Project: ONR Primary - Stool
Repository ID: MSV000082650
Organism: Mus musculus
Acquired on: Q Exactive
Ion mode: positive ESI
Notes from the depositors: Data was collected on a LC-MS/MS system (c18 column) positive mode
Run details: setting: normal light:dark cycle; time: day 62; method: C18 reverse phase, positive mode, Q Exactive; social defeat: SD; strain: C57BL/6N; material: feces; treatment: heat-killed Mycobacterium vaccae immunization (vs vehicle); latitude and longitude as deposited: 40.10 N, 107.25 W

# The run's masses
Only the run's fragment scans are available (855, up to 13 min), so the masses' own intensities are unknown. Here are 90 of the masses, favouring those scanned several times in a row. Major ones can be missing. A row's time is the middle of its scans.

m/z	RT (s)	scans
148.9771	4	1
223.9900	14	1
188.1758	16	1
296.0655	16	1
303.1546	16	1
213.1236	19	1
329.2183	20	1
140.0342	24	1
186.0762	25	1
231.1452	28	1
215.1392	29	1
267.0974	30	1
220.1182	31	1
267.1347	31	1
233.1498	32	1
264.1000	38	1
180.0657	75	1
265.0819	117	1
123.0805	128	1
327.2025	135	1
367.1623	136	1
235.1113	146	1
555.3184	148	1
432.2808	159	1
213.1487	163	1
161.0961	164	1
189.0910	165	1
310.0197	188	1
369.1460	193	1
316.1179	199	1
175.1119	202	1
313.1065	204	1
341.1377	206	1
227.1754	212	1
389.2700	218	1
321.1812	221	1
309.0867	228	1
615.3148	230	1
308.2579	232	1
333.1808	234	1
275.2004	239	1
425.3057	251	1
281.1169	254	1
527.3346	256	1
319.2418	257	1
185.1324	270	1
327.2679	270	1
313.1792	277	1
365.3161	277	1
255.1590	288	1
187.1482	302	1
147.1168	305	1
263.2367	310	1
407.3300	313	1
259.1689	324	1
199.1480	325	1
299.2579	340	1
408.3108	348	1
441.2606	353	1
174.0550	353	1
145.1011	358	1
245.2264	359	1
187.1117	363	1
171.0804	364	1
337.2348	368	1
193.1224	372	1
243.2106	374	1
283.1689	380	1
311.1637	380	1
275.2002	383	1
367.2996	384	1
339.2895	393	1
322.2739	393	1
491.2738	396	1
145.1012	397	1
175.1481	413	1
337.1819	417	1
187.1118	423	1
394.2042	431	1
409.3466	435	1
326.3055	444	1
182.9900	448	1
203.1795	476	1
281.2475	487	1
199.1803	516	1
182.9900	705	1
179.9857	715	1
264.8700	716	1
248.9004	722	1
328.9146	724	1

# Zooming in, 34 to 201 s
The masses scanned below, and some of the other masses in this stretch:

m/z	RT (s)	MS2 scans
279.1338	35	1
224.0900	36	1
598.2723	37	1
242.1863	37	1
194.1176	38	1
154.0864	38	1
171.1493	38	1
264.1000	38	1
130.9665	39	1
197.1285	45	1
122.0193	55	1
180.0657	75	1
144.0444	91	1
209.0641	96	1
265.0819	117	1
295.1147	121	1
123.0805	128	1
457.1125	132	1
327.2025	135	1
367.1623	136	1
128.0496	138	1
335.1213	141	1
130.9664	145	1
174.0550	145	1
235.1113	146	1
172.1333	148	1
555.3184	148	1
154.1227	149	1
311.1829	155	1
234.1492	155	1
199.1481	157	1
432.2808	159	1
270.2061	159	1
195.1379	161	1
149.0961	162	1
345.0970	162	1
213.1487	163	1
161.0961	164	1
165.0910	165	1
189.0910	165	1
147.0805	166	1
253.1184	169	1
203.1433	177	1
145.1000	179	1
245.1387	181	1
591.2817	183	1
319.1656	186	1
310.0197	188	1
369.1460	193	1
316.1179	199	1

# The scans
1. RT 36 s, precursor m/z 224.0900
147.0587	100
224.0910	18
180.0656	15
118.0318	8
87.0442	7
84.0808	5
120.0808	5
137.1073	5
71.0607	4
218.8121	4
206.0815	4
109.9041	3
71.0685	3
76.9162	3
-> Ion formula probably C9H15NNaO4+. This ion alone may not settle the call. Much of the strong signal is not assigned to this ion.

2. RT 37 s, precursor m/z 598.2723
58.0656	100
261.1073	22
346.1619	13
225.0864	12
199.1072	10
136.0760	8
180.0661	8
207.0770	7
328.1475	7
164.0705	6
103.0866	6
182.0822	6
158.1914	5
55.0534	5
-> Fragments with one fitting formula: 136.0760 C8H10NO+, 103.0866 C4H11N2O+, 58.0656 C3H8N+. No confident formula. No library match.

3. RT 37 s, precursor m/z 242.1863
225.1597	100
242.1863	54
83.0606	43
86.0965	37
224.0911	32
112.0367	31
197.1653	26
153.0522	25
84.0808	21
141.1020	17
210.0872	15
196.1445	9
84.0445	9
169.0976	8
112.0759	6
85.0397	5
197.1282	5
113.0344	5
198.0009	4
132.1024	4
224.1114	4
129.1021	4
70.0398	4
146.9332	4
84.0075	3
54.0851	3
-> Ion formula probably C12H24N3O2+. (p = 0.69).
Structure candidates for C12H23N3O2 [M+H]+, most likely first: 3-(4-aminobutyl)-6-(2-methylpropyl)piperazine-2,5-dione, CC(C)CC1NC(=O)C(CCCCN)NC1=O, p=0.28 | 3-(4-aminobutyl)-6-[(2S)-butan-2-yl]piperazine-2,5-dione, CCC(C)C1NC(=O)C(CCCCN)NC1=O (in silico), p=0.04 | something else, p=0.68
Annotated peaks: m/z 242.1863 precursor | m/z 225.1597 C12H21N2O2+ | m/z 197.1653 C11H21N2O+ | m/z 197.1282 C10H17N2O2+ | m/z 196.1445 C10H18N3O+ | m/z 169.0976 C8H13N2O2+ | m/z 141.1020 C7H13N2O+ | m/z 132.1024 C6H14NO2+ | m/z 129.1021 C6H13N2O+ | m/z 113.0344 C4H5N2O2+ | m/z 112.0759 C6H10NO+ | m/z 86.0965 C5H12N+ | m/z 85.0397 C3H5N2O+ | m/z 84.0808 C5H10N+ | m/z 84.0445 C4H6NO+ | m/z 83.0606 C4H7N2+

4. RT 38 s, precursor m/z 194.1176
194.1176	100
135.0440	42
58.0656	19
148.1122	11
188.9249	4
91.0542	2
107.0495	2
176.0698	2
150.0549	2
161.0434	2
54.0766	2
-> [M]+ of C11H16NO2; best candidate, uncertain: (4-carboxyphenyl)methyl-trimethylazanium, C[N+](C)(C)Cc1ccc(C(=O)O)cc1. (p = 0.55).
Structure candidates for C11H16NO2 [M]+, most likely first: (4-carboxyphenyl)methyl-trimethylazanium, C[N+](C)(C)Cc1ccc(C(=O)O)cc1, p=0.55 | (3-carboxyphenyl)methyl-trimethylazanium, C[N+](C)(C)Cc1cccc(C(=O)O)c1, p=0.06 | something else, p=0.39
Annotated peaks: m/z 194.1176 precursor | m/z 148.1122 C10H14N+ | m/z 135.0440 C8H7O2+ | m/z 107.0495 C7H7O+ | m/z 91.0542 C7H7+ | m/z 58.0656 C3H8N+

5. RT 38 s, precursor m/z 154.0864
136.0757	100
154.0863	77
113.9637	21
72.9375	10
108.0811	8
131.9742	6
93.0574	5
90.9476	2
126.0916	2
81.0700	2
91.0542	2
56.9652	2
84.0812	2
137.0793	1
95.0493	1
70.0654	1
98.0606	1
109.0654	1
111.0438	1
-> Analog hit: 2-Aminobenzoic acid | Nc1ccccc1C(=O)O | [M+H]+ | delta +16.0313 | +CH4. That gives C8H11NO2 ([M+H]+). The link is tentative.
Annotated peaks: m/z 154.0863 precursor | m/z 136.0757 C8H10NO+ | m/z 126.0916 C7H12NO+ | m/z 108.0811 C7H10N+ | m/z 81.0700 C6H9+

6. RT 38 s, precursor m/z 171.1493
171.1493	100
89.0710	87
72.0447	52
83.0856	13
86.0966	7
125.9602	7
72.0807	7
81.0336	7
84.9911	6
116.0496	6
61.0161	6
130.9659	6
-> Ion C9H19N2O+, likely [M+H]+ of C9H18N2O; structure open. (p = 0.87).
Structure candidates for C9H18N2O [M+H]+, most likely first: 3-Cyclohexyl-1,1-dimethylurea, CN(C)C(=O)NC1CCCCC1, p=0.27 | something else, p=0.73
Annotated peaks: m/z 171.1493 precursor | m/z 89.0710 C3H9N2O+ | m/z 86.0966 C5H12N+ | m/z 83.0856 C6H11+ | m/z 81.0336 C5H5O+ | m/z 72.0807 C4H10N+ | m/z 72.0447 C3H6NO+

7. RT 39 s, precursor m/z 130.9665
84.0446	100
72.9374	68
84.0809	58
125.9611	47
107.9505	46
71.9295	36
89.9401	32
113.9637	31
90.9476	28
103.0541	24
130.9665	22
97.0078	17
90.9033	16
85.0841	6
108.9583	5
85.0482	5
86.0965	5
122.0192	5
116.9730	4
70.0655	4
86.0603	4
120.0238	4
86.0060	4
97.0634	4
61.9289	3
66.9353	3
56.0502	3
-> Reads as inorganic or metal-containing ion. (p = 0.80)

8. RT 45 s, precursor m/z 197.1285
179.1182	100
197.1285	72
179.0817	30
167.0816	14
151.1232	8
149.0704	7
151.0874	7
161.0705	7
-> Ion C10H17N2O2+, likely [M+H]+ of C10H16N2O2; structure open. (p = 0.82).
Annotated peaks: m/z 197.1285 precursor | m/z 179.1182 C10H15N2O+ | m/z 167.0816 C8H11N2O2+ | m/z 151.1232 C9H15N2+ | m/z 151.0874 C8H11N2O+ | m/z 149.0704 C8H9N2O+

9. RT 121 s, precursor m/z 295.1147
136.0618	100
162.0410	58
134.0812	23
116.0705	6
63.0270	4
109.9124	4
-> Ion C11H15N6O4+, likely [M+H]+ of C11H14N6O4; structure open. (p = 0.99).
Structure candidates for C11H14N6O4 [M+H]+, most likely first: COC(=O)C(NC(=O)Nc1ncnc2nc[nH]c12)C(C)O (in silico), p=0.21 | something else, p=0.79
Annotated peaks: m/z 162.0410 C6H4N5O+ | m/z 136.0618 C5H6N5+ | m/z 134.0812 C5H12NO3+ | m/z 116.0705 C5H10NO2+

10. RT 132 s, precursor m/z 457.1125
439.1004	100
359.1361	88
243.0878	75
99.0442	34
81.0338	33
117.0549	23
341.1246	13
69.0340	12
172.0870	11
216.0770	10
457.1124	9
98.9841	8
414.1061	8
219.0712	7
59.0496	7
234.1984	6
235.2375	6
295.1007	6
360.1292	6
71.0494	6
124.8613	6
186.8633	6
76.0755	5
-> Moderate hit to flavin mononucleotide, Cc1cc2nc3c(=O)[nH]c(=O)nc-3n(CC(O)C(O)C(O)COP(=O)(O)O)c2cc1C; C17H21N4O9P as [M+H]+. The formula is firmer than the structure.
Annotated peaks: m/z 457.1124 precursor | m/z 439.1004 C17H20N4O8P+ | m/z 414.1061 C16H21N3O8P+ | m/z 359.1361 C17H19N4O5+ | m/z 243.0878 C12H11N4O2+ | m/z 216.0770 C11H10N3O2+ | m/z 172.0870 C10H10N3+ | m/z 117.0549 C5H9O3+ | m/z 99.0442 C5H7O2+ | m/z 98.9841 H4O4P+ | m/z 81.0338 C5H5O+ | m/z 71.0494 C4H7O+ | m/z 69.0340 C4H5O+ | m/z 59.0496 C3H7O+

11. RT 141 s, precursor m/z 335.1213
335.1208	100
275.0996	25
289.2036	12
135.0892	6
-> Composition C14H20N2NaO6+; not identified further. (p = 0.97). Class: Carboxylic acids and derivatives. This ion alone may not settle the call.
Annotated peaks: m/z 335.1208 precursor | m/z 275.0996 C12H16N2NaO4+ | m/z 135.0892 C6H12N2Na+

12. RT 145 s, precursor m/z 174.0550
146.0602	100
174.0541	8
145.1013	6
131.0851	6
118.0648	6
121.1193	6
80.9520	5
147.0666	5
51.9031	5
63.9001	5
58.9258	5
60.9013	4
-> Composition C10H8NO2+; not identified further. This scan alone may not settle the call. (p = 0.98).
Annotated peaks: m/z 174.0541 precursor | m/z 146.0602 C9H8NO+ | m/z 118.0648 C8H8N+

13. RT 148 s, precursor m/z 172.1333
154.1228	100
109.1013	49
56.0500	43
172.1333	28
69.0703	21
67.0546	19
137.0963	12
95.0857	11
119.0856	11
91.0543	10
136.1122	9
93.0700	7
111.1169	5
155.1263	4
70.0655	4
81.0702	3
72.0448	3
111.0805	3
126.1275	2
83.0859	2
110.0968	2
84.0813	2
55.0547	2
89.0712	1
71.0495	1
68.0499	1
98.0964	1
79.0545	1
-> Ion C9H18NO2+, likely [M+H]+ of C9H17NO2; structure open. (p = 0.76).
Annotated peaks: m/z 172.1333 precursor | m/z 154.1228 C9H16NO+ | m/z 137.0963 C9H13O+ | m/z 136.1122 C9H14N+ | m/z 119.0856 C9H11+ | m/z 111.1169 C8H15+ | m/z 109.1013 C8H13+ | m/z 95.0857 C7H11+ | m/z 93.0700 C7H9+ | m/z 91.0543 C7H7+ | m/z 69.0703 C5H9+ | m/z 67.0546 C5H7+ | m/z 56.0500 C3H6N+

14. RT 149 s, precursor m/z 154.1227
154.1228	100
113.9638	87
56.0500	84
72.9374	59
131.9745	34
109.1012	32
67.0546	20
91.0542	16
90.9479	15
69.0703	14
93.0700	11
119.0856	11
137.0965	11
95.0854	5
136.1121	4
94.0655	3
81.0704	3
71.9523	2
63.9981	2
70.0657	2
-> Elutes with scan 13, and the two masses fit one molecule, C9H17NO2, as [M+H]+ there and [M+H-H2O]+ here. That would make the ion C9H16NO+.
Annotated peaks: m/z 154.1228 precursor | m/z 137.0965 C9H13O+ | m/z 136.1121 C9H14N+ | m/z 119.0856 C9H11+ | m/z 109.1012 C8H13+ | m/z 95.0854 C7H11+ | m/z 94.0655 C6H8N+ | m/z 93.0700 C7H9+ | m/z 91.0542 C7H7+ | m/z 69.0703 C5H9+ | m/z 67.0546 C5H7+ | m/z 56.0500 C3H6N+

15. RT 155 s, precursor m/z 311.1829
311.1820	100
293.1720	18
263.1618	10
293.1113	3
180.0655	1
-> Composition C15H28NaO5+; not identified further. (p = 0.94).
Annotated peaks: m/z 311.1820 precursor | m/z 293.1720 C15H26NaO4+ | m/z 263.1618 C14H24NaO3+

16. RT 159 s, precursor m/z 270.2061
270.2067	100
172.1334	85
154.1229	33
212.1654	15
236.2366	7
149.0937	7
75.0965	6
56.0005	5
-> Ion C15H28NO3+, likely [M+H]+ of C15H27NO3; structure open. (p = 0.91).
Annotated peaks: m/z 270.2067 precursor | m/z 212.1654 C12H22NO2+ | m/z 172.1334 C9H18NO2+ | m/z 154.1229 C9H16NO+

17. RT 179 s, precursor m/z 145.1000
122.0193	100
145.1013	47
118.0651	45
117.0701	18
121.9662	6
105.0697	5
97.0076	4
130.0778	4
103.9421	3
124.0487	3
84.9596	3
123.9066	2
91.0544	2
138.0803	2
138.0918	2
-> Fragments with one fitting formula: 117.0701 C9H9+, 105.0697 C8H9+. No confident formula. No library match.

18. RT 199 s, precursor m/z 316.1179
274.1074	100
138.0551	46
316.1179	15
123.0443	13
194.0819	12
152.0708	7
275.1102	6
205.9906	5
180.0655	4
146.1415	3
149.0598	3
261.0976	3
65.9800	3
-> Ion C17H18NO5+, likely [M+H]+ of C17H17NO5; structure open. (p = 0.94).
Annotated peaks: m/z 316.1179 precursor | m/z 274.1074 C15H16NO4+ | m/z 194.0819 C10H12NO3+ | m/z 180.0655 C9H10NO3+ | m/z 152.0708 C8H10NO2+ | m/z 138.0551 C7H8NO2+ | m/z 123.0443 C7H7O2+

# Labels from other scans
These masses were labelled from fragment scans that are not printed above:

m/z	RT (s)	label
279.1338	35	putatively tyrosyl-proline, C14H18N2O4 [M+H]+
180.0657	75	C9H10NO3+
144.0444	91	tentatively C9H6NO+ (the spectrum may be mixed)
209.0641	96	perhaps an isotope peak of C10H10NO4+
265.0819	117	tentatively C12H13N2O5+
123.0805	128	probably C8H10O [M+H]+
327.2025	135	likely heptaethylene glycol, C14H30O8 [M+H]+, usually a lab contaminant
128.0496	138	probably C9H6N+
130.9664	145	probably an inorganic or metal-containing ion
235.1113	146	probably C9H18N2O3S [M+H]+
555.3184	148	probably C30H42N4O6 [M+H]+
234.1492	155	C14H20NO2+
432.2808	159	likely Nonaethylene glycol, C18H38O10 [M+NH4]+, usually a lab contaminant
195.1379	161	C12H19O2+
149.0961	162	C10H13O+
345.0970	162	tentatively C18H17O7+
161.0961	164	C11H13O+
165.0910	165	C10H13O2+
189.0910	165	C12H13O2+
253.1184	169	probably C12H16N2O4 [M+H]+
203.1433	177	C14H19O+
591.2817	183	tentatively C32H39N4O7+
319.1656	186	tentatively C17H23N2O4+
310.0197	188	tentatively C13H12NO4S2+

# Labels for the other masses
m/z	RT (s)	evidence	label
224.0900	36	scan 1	tentatively C9H15NNaO4+ (the spectrum may be mixed)
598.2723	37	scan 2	unknown
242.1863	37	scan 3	tentatively C12H24N3O2+
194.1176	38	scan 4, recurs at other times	tentatively (4-carboxyphenyl)methyl-trimethylazanium, C11H16NO2 [M]+, usually a lab contaminant (perhaps background, or a peak's tail)
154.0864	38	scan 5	probably C8H11NO2 [M+H]+
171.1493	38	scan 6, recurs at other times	probably C9H18N2O [M+H]+ (perhaps background, or a peak's tail)
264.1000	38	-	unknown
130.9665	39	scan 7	probably an inorganic or metal-containing ion
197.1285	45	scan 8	probably C10H16N2O2 [M+H]+
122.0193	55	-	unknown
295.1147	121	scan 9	probably C11H14N6O4 [M+H]+
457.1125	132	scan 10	tentatively flavin mononucleotide or an isomer, C17H21N4O9P [M+H]+
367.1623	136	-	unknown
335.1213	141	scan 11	probably C14H20N2NaO6+
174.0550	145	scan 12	probably C10H8NO2+
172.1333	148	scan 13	probably C9H17NO2 [M+H]+
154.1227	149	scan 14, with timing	probably [M+H-H2O]+ of the molecule that gives 172.1333 (C9H17NO2)
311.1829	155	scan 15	C15H28NaO5+
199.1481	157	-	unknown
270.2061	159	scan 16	probably C15H27NO3 [M+H]+
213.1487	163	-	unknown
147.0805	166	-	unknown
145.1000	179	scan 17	unknown
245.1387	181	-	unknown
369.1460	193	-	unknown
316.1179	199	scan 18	probably C17H17NO5 [M+H]+

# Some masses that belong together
- At 148 s, 2 masses probably come from one molecule, C9H17NO2: 172.1333 [M+H]+ and 154.1227 [M+H-H2O]+.